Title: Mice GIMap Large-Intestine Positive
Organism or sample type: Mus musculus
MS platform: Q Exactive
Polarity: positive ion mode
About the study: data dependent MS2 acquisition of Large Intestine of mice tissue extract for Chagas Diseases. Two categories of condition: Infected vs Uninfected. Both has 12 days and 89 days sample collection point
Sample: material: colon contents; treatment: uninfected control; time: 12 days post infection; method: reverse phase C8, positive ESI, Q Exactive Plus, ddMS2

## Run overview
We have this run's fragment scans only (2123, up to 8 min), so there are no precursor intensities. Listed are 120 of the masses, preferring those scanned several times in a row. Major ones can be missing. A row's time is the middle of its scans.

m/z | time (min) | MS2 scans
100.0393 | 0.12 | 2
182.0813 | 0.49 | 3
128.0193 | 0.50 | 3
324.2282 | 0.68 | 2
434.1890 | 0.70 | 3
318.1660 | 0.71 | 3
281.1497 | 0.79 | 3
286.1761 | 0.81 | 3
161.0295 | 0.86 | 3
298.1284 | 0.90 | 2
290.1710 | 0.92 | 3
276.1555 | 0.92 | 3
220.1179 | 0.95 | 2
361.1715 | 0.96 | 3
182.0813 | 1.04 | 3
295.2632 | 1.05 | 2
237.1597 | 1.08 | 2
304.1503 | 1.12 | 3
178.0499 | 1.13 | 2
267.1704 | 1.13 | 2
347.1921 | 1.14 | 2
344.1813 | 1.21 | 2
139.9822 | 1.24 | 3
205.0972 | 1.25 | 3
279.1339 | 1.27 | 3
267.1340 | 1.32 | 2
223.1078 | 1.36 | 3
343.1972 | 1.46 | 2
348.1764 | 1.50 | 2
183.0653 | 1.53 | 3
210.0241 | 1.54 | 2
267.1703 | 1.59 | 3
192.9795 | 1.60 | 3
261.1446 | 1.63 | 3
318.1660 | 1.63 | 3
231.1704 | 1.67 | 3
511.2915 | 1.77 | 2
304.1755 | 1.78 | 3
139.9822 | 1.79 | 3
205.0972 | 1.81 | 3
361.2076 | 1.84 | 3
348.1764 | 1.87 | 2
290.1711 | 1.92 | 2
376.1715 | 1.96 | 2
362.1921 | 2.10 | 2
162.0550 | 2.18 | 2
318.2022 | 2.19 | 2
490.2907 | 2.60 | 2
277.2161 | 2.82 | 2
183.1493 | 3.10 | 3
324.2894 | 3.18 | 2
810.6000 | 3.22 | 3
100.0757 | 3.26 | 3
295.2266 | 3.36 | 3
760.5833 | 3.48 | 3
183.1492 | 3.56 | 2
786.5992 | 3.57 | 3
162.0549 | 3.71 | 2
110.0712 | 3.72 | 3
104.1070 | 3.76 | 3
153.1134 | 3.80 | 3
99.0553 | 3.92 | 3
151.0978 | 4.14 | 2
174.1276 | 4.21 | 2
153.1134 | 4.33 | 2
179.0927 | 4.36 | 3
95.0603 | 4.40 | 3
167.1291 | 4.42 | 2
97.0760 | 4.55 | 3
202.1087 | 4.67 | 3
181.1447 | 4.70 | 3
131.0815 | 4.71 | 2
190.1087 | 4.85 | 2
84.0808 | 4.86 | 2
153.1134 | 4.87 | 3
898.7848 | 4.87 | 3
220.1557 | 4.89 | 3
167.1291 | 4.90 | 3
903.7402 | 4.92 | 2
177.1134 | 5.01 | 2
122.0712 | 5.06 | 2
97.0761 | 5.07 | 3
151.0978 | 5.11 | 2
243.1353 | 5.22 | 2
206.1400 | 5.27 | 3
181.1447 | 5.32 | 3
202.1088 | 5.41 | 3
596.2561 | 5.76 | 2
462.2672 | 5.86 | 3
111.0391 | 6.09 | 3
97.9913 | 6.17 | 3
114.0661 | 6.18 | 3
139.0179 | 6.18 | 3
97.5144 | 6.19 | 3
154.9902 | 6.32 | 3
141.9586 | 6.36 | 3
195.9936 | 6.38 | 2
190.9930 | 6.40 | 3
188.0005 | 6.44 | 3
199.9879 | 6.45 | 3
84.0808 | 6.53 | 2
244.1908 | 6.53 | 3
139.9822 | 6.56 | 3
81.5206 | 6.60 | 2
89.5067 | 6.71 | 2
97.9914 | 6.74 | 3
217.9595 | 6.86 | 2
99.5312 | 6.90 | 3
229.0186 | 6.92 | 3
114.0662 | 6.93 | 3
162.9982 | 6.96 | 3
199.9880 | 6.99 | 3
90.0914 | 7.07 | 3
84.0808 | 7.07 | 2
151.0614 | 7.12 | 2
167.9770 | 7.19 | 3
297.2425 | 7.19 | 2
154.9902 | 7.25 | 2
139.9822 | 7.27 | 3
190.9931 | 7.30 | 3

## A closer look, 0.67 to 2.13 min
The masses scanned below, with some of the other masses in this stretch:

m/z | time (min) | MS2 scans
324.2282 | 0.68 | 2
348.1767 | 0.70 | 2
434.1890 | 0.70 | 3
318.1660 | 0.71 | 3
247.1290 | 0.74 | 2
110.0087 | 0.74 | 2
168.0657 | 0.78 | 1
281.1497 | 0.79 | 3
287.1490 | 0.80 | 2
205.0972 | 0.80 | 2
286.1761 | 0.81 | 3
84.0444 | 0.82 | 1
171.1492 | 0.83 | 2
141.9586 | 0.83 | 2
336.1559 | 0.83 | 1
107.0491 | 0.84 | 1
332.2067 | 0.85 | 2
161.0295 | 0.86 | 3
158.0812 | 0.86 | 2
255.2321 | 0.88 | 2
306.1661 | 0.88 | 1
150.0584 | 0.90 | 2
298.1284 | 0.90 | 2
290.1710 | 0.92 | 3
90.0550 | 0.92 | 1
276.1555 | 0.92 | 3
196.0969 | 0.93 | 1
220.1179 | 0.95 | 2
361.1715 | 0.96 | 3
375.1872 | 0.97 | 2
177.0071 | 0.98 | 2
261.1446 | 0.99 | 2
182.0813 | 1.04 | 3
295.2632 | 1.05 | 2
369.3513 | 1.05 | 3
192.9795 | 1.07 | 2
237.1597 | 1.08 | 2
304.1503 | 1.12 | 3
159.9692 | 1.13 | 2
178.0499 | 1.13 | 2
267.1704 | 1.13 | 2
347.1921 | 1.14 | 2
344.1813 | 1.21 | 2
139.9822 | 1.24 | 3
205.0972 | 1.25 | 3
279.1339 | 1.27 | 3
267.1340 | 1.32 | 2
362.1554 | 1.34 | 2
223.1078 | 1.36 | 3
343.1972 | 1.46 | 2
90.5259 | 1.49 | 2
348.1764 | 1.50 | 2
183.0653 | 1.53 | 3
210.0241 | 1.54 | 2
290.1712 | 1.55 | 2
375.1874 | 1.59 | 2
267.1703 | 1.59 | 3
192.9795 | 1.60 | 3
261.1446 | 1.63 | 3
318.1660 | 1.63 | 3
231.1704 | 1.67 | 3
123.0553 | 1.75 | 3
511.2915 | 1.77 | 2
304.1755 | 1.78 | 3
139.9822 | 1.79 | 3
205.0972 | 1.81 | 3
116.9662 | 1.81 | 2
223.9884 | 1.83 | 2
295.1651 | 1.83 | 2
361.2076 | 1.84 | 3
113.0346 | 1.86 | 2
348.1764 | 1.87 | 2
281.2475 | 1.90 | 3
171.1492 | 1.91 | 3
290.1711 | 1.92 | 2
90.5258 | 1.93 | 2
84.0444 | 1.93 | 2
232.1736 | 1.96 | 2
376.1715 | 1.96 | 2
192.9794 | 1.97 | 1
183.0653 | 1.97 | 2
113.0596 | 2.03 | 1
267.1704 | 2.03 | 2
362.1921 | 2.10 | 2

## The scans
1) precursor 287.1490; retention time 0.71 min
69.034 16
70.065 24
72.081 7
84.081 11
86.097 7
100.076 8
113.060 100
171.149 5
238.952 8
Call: Low-mass fragments fit 113.060 C6H9O2+, 100.076 C5H10NO+, 86.097 C5H12N+, 84.081 C5H10N+, 72.081 C4H10N+, 70.065 C4H8N+, 69.034 C4H5O+. Often a marker: 70.065 (proline immonium); isomers are possible.

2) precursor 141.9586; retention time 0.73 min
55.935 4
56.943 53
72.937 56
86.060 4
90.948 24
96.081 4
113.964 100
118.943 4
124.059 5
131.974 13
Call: Reads as inorganic or metal-containing ion.

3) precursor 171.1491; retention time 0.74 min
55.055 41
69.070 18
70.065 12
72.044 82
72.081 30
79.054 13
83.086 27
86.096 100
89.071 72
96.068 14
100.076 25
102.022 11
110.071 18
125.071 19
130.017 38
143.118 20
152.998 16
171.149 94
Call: Ion C9H19N2O+, likely [M+H]+ of C9H18N2O; structure open.
Ranked candidates for C9H18N2O [M+H]+:
- 3-Cyclohexyl-1,1-dimethylurea, CN(C)C(=O)NC1CCCCC1: 0.14
- [(E)-hex-2-enyl] N,N-dimethylcarbamimidate, CCCC=CCOC(=N)N(C)C: 0.04
- other: 0.82
Annotated peaks:
- 55.055: C4H7+
- 69.070: C5H9+
- 70.065: C4H8N+
- 72.044: C3H6NO+ (loss of C6H13N)
- 72.081: C4H10N+ (loss of C5H9NO)
- 79.054: C6H7+
- 83.086: C6H11+ (loss of C3H8N2O)
- 86.096: C5H12N+ (loss of C4H7NO)
- 89.071: C3H9N2O+ (loss of C6H10)
- 100.076: C5H10NO+ (loss of C4H9N)
- 143.118: C7H15N2O+ (loss of C2H4)
- 171.149: C9H19N2O+ (precursor)

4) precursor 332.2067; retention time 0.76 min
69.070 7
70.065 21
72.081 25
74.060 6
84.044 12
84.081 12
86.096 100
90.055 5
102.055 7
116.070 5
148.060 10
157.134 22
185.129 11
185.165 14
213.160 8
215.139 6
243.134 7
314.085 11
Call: Ion C16H30NO6+, likely [M+H]+ of C16H29NO6; structure open.
Ranked candidates for C16H29NO6 [M+H]+:
- 3-hydroxyundecanoyl glutamic acid, CCCCCCCCC(O)CC(=O)NC(CCC(=O)O)C(=O)O (in silico): 0.16
- other: 0.84
Annotated peaks:
- 69.070: C5H9+
- 70.065: C4H8N+
- 72.081: C4H10N+
- 74.060: C3H8NO+
- 84.044: C4H6NO+
- 84.081: C5H10N+
- 86.096: C5H12N+
- 90.055: C3H8NO2+
- 102.055: C4H8NO2+
- 116.070: C5H10NO2+
- 148.060: C5H10NO4+

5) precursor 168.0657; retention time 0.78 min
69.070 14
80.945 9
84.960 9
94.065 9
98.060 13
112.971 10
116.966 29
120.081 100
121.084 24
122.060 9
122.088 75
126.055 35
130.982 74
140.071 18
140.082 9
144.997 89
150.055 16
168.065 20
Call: Ion C8H10NO3+, likely [M+H]+ of C8H9NO3; structure open. Some main peaks are unassigned, so the spectrum may be mixed.

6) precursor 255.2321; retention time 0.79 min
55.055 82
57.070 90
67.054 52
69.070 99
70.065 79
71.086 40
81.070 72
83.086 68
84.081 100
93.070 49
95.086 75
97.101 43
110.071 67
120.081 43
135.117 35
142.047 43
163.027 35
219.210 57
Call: Mass differences fit 2 H2O to 219.210. Low-mass fragments fit 97.101 C7H13+, 95.086 C7H11+, 83.086 C6H11+, 81.070 C6H9+, 71.086 C5H11+, 69.070 C5H9+, 67.054 C5H7+, 57.070 C4H9+, 55.055 C4H7+.

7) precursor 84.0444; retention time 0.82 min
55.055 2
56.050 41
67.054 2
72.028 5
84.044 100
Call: Ion C4H6NO+, likely [M+H]+ of C4H5NO; structure open. A better scan would help confirm this.
Annotated peaks:
- 56.050: C3H6N+ (loss of CO)
- 84.044: C4H6NO+ (precursor)

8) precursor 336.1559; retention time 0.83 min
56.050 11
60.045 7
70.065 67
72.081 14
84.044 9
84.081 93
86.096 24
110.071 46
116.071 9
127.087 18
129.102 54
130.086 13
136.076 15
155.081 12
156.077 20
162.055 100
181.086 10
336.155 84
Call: Tentative composition C16H22N3O5+. This spectrum alone may not be enough to confirm it.
Annotated peaks:
- 56.050: C3H6N+
- 60.045: C2H6NO+
- 70.065: C4H8N+
- 72.081: C4H10N+
- 84.044: C4H6NO+
- 84.081: C5H10N+
- 86.096: C5H12N+
- 110.071: C5H8N3+
- 116.071: C5H10NO2+
- 127.087: C6H11N2O+
- 129.102: C6H13N2O+
- 130.086: C6H12NO2+
- 136.076: C8H10NO+
- 155.081: C7H11N2O2+
- 156.077: C6H10N3O2+
- 162.055: C9H8NO2+
- 181.086: C10H13O3+
- 336.155: C16H22N3O5+ (precursor)

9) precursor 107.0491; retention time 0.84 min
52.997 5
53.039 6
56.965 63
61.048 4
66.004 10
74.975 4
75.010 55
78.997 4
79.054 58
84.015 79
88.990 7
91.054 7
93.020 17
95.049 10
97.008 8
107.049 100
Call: The ion is C7H7O+. May be an in-source fragment. Some main peaks are unassigned, so the spectrum may be mixed.

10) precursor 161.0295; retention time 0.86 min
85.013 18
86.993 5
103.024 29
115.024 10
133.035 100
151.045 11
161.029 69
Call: Likely magnesium adduct ion: MgC4H9O5+.

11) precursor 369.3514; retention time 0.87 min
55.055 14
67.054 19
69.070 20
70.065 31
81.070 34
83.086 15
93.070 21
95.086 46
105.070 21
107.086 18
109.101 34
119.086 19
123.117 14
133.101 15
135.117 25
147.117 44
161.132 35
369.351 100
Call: Low-mass fragments fit 161.132 C12H17+, 147.117 C11H15+, 135.117 C10H15+, 133.101 C10H13+, 123.117 C9H15+, 119.086 C9H11+, 109.101 C8H13+, 107.086 C8H11+, 105.070 C8H9+, 95.086 C7H11+, 93.070 C7H9+, 83.086 C6H11+, 81.070 C6H9+, 70.065 C4H8N+, 69.070 C5H9+, 67.054 C5H7+, 55.055 C4H7+. Often a marker: 70.065 (proline immonium); isomers are possible.

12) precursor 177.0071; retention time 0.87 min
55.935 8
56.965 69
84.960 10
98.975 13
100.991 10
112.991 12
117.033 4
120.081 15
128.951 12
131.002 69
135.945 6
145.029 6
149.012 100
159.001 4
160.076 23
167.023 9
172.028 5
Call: Likely calcium adduct ion: CaC4H9O5+.

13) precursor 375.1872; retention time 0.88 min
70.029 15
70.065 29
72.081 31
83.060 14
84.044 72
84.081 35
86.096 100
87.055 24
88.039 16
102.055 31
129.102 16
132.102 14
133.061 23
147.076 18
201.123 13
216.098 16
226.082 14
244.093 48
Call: Tentatively Asn-Glu-Ile, CCC(C)C(NC(=O)C(CCC(=O)O)NC(=O)C(N)CC(N)=O)C(=O)O or a related isomer (C15H26N4O7, [M+H]+).
Annotated peaks:
- 70.029: C3H4NO+
- 70.065: C4H8N+
- 72.081: C4H10N+
- 83.060: C4H7N2+
- 84.044: C4H6NO+
- 84.081: C5H10N+
- 86.096: C5H12N+
- 87.055: C3H7N2O+
- 88.039: C3H6NO2+
- 102.055: C4H8NO2+
- 129.102: C6H13N2O+
- 132.102: C6H14NO2+
- 133.061: C4H9N2O3+
- 147.076: C5H11N2O3+
- 201.123: C9H17N2O3+
- 216.098: C8H14N3O4+
- 226.082: C9H12N3O4+
- 244.093: C9H14N3O5+

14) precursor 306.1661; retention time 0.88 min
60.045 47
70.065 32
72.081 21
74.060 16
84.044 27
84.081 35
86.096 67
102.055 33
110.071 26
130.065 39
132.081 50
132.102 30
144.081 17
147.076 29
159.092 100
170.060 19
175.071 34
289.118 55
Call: Tentatively Ser-Ser-Ile, CCC(C)C(NC(=O)C(CO)NC(=O)C(N)CO)C(=O)O or a related isomer (C12H23N3O6, [M+H]+).
Ranked candidates for C12H23N3O6 [M+H]+:
- Ser-Ser-Ile, CCC(C)C(NC(=O)C(CO)NC(=O)C(N)CO)C(=O)O: 0.12
- Ser-Ser-Leu, CC(C)CC(NC(=O)C(CO)NC(=O)C(N)CO)C(=O)O: 0.07
- other: 0.81
Annotated peaks:
- 60.045: C2H6NO+
- 70.065: C4H8N+
- 72.081: C4H10N+
- 74.060: C3H8NO+
- 84.044: C4H6NO+
- 84.081: C5H10N+
- 86.096: C5H12N+
- 102.055: C4H8NO2+
- 110.071: C5H8N3+
- 130.065: C9H8N+
- 132.081: C9H10N+
- 132.102: C6H14NO2+
- 144.081: C10H10N+
- 147.076: C5H11N2O3+
- 159.092: C10H11N2+
- 175.071: C6H11N2O4+

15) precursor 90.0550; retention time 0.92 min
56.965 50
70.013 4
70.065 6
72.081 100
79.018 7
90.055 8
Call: The ion is C3H8NO2+. May be an in-source fragment. Some main peaks are unassigned, so the spectrum may be mixed.

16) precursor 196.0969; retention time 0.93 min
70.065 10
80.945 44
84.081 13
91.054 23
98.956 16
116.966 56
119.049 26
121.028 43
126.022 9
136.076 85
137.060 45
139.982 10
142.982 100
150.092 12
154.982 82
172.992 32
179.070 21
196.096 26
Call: The ion is C10H14NO3+. Some main peaks are unassigned, so the spectrum may be mixed.

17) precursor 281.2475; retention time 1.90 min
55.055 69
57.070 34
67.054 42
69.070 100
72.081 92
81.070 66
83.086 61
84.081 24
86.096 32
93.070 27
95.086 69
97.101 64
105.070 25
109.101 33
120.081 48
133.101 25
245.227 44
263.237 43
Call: Mass differences fit H2O to 263.237, 2 H2O to 245.227. Low-mass fragments fit 109.101 C8H13+, 97.101 C7H13+, 95.086 C7H11+, 93.070 C7H9+, 83.086 C6H11+, 81.070 C6H9+, 72.081 C4H10N+, 69.070 C5H9+, 67.054 C5H7+, 57.070 C4H9+, 55.055 C4H7+.

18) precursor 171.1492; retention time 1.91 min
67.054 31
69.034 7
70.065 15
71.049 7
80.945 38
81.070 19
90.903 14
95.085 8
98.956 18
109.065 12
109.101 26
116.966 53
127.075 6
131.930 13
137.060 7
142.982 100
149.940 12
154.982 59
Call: The ion is C9H19N2O+. A better scan would help confirm this. Some main peaks are unassigned, so the spectrum may be mixed.

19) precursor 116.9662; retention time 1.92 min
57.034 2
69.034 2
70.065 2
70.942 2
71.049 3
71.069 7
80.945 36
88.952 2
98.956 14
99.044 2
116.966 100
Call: Mass differences fit H2O to 98.956, 2 H2O to 80.945.

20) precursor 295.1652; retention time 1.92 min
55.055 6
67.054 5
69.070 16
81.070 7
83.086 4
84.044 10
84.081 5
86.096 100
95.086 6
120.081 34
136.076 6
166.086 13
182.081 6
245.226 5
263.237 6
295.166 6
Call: Tentatively H-Leu-Tyr-OH, CC(C)CC(N)C(=O)NC(Cc1ccc(O)cc1)C(=O)O or a related isomer (C15H22N2O4, [M+H]+).
Annotated peaks:
- 55.055: C4H7+
- 67.054: C5H7+
- 69.070: C5H9+
- 81.070: C6H9+
- 83.086: C6H11+
- 84.044: C4H6NO+
- 84.081: C5H10N+
- 86.096: C5H12N+
- 95.086: C7H11+
- 120.081: C8H10N+
- 136.076: C8H10NO+
- 166.086: C9H12NO2+
- 182.081: C9H12NO3+
- 295.166: C15H23N2O4+ (precursor)

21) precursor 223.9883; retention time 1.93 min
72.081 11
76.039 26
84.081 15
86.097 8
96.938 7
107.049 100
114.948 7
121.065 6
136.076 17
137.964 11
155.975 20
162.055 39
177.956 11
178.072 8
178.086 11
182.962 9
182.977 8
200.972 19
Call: Reads as inorganic or metal-containing ion. A better scan would help confirm this.

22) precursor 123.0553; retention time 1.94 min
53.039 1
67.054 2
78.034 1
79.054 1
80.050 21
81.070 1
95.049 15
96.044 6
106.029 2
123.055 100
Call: Tentatively Nicotinamide, NC(=O)c1cccnc1 or a related isomer (C6H6N2O, [M+H]+).
Ranked candidates for C6H6N2O [M+H]+:
- Nicotinamide, NC(=O)c1cccnc1: 0.41
- other: 0.59
Annotated peaks:
- 53.039: C4H5+ (loss of C2H2N2O)
- 67.054: C5H7+ (loss of CN2O)
- 78.034: C5H4N+ (loss of CH3NO)
- 80.050: C5H6N+ (loss of HNCO)
- 96.044: C5H6NO+ (loss of HCN)
- 106.029: C6H4NO+ (loss of NH3)
- 123.055: C6H7N2O+ (precursor)

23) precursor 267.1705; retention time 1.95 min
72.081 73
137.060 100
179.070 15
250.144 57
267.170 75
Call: [M+H]+ of C14H22N2O3, probably COc1cc(CCC(=O)NCCCCN)ccc1O.
Ranked candidates for C14H22N2O3 [M+H]+:
- COc1cc(CCC(=O)NCCCCN)ccc1O: 0.77
- other: 0.23
Annotated peaks:
- 72.081: C4H10N+ (*CCCCN)
- 137.060: C8H9O2+ (*Cc1ccc(O)c(OC)c1)
- 179.070: C10H11O3+ (*C(=O)CCc1ccc(O)c(OC)c1)
- 250.144: C14H20NO3+ (loss of NH3)
- 267.170: C14H23N2O3+ (precursor)

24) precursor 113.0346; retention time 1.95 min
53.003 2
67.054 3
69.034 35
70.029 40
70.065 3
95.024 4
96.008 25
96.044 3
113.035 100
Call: Tentatively Uracil, O=c1cc[nH]c(=O)[nH]1 or a related isomer (C4H4N2O2, [M+H]+).
Ranked candidates for C4H4N2O2 [M+H]+:
- Uracil, O=c1cc[nH]c(=O)[nH]1: 0.44
- other: 0.56
Annotated peaks:
- 53.003: C3HO+ (loss of CH4N2O)
- 70.029: C3H4NO+ (loss of HNCO)
- 95.024: C4H3N2O+ (loss of H2O)
- 96.008: C4H2NO2+ (loss of NH3)
- 113.035: C4H5N2O2+ (precursor)

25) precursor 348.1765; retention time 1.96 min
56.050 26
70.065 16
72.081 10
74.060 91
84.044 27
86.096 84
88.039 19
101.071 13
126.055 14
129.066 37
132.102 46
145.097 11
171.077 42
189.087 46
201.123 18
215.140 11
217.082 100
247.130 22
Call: Tentatively Thr-Asp-Ile, CCC(C)C(NC(=O)C(CC(=O)O)NC(=O)C(N)C(C)O)C(=O)O or a related isomer (C14H25N3O7, [M+H]+).
Ranked candidates for C14H25N3O7 [M+H]+:
- Thr-Asp-Ile, CCC(C)C(NC(=O)C(CC(=O)O)NC(=O)C(N)C(C)O)C(=O)O: 0.29
- Thr-Asp-Leu, CC(C)CC(NC(=O)C(CC(=O)O)NC(=O)C(N)C(C)O)C(=O)O: 0.10
- other: 0.61
Annotated peaks:
- 56.050: C3H6N+
- 70.065: C4H8N+
- 72.081: C4H10N+
- 74.060: C3H8NO+
- 84.044: C4H6NO+
- 86.096: C5H12N+
- 88.039: C3H6NO2+
- 101.071: C4H9N2O+
- 126.055: C6H8NO2+
- 129.066: C5H9N2O2+
- 132.102: C6H14NO2+
- 145.097: C6H13N2O2+
- 171.077: C7H11N2O3+
- 189.087: C7H13N2O4+
- 201.123: C9H17N2O3+
- 217.082: C8H13N2O5+
- 247.130: C10H19N2O5+

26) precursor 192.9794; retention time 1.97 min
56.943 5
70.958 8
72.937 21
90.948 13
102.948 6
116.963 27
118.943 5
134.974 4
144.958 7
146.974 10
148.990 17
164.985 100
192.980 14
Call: Likely iron adduct ion: FeC4H9O5+.

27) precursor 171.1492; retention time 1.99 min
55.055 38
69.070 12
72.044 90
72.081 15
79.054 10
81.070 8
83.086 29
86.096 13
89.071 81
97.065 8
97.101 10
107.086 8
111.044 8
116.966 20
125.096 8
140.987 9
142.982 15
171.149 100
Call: Ion C9H19N2O+, likely [M+H]+ of C9H18N2O; structure open.
Ranked candidates for C9H18N2O [M+H]+:
- 3-Cyclohexyl-1,1-dimethylurea, CN(C)C(=O)NC1CCCCC1: 0.22
- other: 0.78
Annotated peaks:
- 55.055: C4H7+
- 69.070: C5H9+
- 72.044: C3H6NO+ (loss of C6H13N)
- 72.081: C4H10N+ (loss of C5H9NO)
- 79.054: C6H7+
- 81.070: C6H9+ (loss of C3H10N2O)
- 83.086: C6H11+ (loss of C3H8N2O)
- 86.096: C5H12N+ (loss of C4H7NO)
- 89.071: C3H9N2O+ (loss of C6H10)
- 97.065: C6H9O+ (loss of C3H10N2)
- 97.101: C7H13+ (loss of C2H6N2O)
- 107.086: C8H11+
- 125.096: C8H13O+ (loss of CH6N2)
- 171.149: C9H19N2O+ (precursor)

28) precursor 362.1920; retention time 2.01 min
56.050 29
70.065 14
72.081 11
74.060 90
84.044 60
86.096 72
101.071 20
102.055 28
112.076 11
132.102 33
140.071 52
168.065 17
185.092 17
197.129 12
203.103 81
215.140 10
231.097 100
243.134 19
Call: Ion C15H28N3O7+, likely [M+H]+ of C15H27N3O7; structure open.
Ranked candidates for C15H27N3O7 [M+H]+:
- Thr-Glu-Leu, CC(C)CC(NC(=O)C(CCC(=O)O)NC(=O)C(N)C(C)O)C(=O)O: 0.25
- Thr-Glu-Ile, CCC(C)C(NC(=O)C(CCC(=O)O)NC(=O)C(N)C(C)O)C(=O)O: 0.09
- other: 0.66
Annotated peaks:
- 56.050: C3H6N+
- 70.065: C4H8N+
- 72.081: C4H10N+
- 74.060: C3H8NO+
- 84.044: C4H6NO+
- 86.096: C5H12N+
- 101.071: C4H9N2O+
- 102.055: C4H8NO2+
- 112.076: C6H10NO+
- 132.102: C6H14NO2+
- 140.071: C7H10NO2+
- 168.065: C8H10NO3+
- 185.092: C8H13N2O3+
- 197.129: C10H17N2O2+
- 203.103: C8H15N2O4+
- 215.140: C10H19N2O3+
- 231.097: C9H15N2O5+
- 243.134: C11H19N2O4+

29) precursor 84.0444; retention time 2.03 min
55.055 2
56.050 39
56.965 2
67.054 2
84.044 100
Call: Ion C4H6NO+, likely [M+H]+ of C4H5NO; structure open.
Annotated peaks:
- 56.050: C3H6N+ (loss of CO)
- 84.044: C4H6NO+ (precursor)

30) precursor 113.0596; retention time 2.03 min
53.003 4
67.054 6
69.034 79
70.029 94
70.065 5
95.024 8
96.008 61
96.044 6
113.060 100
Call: Ion C6H9O2+, likely [M+H]+ of C6H8O2; structure open.

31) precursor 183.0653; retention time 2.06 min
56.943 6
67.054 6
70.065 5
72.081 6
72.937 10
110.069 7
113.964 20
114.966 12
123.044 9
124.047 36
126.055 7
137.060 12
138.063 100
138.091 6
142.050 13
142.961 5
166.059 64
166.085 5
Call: The ion is C9H11O4+. A better scan would help confirm this. Some main peaks are unassigned, so the spectrum may be mixed.

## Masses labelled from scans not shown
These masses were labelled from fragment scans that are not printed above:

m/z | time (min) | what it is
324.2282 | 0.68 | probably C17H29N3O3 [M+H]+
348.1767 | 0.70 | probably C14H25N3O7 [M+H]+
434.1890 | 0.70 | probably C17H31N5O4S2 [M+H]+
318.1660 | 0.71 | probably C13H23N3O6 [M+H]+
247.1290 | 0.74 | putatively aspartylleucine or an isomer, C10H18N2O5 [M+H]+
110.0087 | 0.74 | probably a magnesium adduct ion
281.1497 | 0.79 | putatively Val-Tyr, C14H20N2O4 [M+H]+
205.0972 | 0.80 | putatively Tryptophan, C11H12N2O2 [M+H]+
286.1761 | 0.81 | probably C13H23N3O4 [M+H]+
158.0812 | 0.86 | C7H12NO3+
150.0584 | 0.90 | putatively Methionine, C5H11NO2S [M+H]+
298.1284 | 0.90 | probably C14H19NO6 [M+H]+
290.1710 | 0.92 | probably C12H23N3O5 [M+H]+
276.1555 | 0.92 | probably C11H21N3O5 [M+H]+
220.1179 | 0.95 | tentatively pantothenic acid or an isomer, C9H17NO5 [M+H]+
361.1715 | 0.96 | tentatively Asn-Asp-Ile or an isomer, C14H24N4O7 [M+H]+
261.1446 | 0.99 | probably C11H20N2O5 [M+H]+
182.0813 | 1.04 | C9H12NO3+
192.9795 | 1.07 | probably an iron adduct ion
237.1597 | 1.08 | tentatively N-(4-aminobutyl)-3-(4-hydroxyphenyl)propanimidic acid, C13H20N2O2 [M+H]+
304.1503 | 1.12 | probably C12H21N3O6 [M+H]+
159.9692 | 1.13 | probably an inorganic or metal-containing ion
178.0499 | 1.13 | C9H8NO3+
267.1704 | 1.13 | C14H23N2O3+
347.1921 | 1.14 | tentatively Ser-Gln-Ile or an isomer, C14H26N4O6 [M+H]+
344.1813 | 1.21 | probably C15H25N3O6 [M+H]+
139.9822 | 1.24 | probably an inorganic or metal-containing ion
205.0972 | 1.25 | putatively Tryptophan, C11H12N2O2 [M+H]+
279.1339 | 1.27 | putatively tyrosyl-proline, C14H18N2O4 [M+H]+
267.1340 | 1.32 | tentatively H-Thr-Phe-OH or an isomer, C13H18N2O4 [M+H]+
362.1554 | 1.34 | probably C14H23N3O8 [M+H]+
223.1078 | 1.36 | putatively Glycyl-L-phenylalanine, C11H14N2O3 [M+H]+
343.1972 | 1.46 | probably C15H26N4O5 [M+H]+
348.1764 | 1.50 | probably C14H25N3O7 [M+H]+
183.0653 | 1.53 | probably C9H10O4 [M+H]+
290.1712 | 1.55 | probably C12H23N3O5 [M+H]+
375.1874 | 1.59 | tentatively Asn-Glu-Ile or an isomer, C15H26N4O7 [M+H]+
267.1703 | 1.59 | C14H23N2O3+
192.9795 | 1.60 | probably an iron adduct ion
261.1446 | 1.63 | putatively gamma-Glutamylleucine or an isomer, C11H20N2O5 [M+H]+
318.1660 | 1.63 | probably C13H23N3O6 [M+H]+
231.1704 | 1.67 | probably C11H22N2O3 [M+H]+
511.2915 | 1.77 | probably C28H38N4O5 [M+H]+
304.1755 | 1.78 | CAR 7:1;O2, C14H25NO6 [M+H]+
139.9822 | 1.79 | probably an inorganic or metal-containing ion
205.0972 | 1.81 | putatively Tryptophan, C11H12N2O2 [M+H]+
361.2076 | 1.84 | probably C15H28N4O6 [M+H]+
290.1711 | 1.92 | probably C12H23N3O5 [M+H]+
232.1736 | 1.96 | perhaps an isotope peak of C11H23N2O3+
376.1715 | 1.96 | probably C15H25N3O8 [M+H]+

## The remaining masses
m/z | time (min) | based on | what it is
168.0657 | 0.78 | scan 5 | probably C8H9NO3 [M+H]+ (the spectrum may be mixed)
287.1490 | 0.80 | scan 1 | no label
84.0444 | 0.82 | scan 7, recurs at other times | probably C4H5NO [M+H]+ (perhaps background, or a peak's tail)
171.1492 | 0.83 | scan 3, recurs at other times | probably C9H18N2O [M+H]+ (perhaps background, or a peak's tail)
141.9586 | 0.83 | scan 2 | probably an inorganic or metal-containing ion
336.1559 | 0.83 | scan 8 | tentatively C16H22N3O5+
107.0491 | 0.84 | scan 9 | probably C7H7O+ (the spectrum may be mixed)
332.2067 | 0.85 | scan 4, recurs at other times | probably C16H29NO6 [M+H]+ (perhaps background, or a peak's tail)
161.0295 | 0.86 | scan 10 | probably a magnesium adduct ion
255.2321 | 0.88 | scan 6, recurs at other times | no label (perhaps background, or a peak's tail)
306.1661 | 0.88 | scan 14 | tentatively Ser-Ser-Ile or an isomer, C12H23N3O6 [M+H]+
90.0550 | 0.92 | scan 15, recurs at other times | probably C3H8NO2+ (the spectrum may be mixed) (perhaps background, or a peak's tail)
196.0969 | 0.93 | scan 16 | probably C10H14NO3+ (the spectrum may be mixed)
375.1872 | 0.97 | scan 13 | tentatively Asn-Glu-Ile or an isomer, C15H26N4O7 [M+H]+
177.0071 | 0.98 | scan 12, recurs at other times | probably a calcium adduct ion (perhaps background, or a peak's tail)
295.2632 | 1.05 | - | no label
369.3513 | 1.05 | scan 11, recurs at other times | no label (perhaps background, or a peak's tail)
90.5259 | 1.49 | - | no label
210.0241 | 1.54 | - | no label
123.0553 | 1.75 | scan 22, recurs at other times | tentatively Nicotinamide or an isomer, C6H6N2O [M+H]+ (perhaps background, or a peak's tail)
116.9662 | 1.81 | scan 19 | no label
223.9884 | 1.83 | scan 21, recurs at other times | probably an inorganic or metal-containing ion (perhaps background, or a peak's tail)
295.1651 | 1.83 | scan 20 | tentatively H-Leu-Tyr-OH or an isomer, C15H22N2O4 [M+H]+
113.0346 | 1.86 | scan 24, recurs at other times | tentatively Uracil or an isomer, C4H4N2O2 [M+H]+ (perhaps background, or a peak's tail)
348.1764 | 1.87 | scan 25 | tentatively Thr-Asp-Ile or an isomer, C14H25N3O7 [M+H]+
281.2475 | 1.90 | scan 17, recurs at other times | no label (perhaps background, or a peak's tail)
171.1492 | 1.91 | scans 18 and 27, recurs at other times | probably C9H18N2O [M+H]+ (perhaps background, or a peak's tail)
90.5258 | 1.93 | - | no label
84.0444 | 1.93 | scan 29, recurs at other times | probably C4H5NO [M+H]+ (perhaps background, or a peak's tail)
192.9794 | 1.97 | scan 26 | probably an iron adduct ion
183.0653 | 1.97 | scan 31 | probably C9H11O4+ (the spectrum may be mixed)
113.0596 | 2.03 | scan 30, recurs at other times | probably C6H8O2 [M+H]+ (perhaps background, or a peak's tail)
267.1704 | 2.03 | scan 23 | likely COc1cc(CCC(=O)NCCCCN)ccc1O, C14H22N2O3 [M+H]+
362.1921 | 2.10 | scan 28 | probably C15H27N3O7 [M+H]+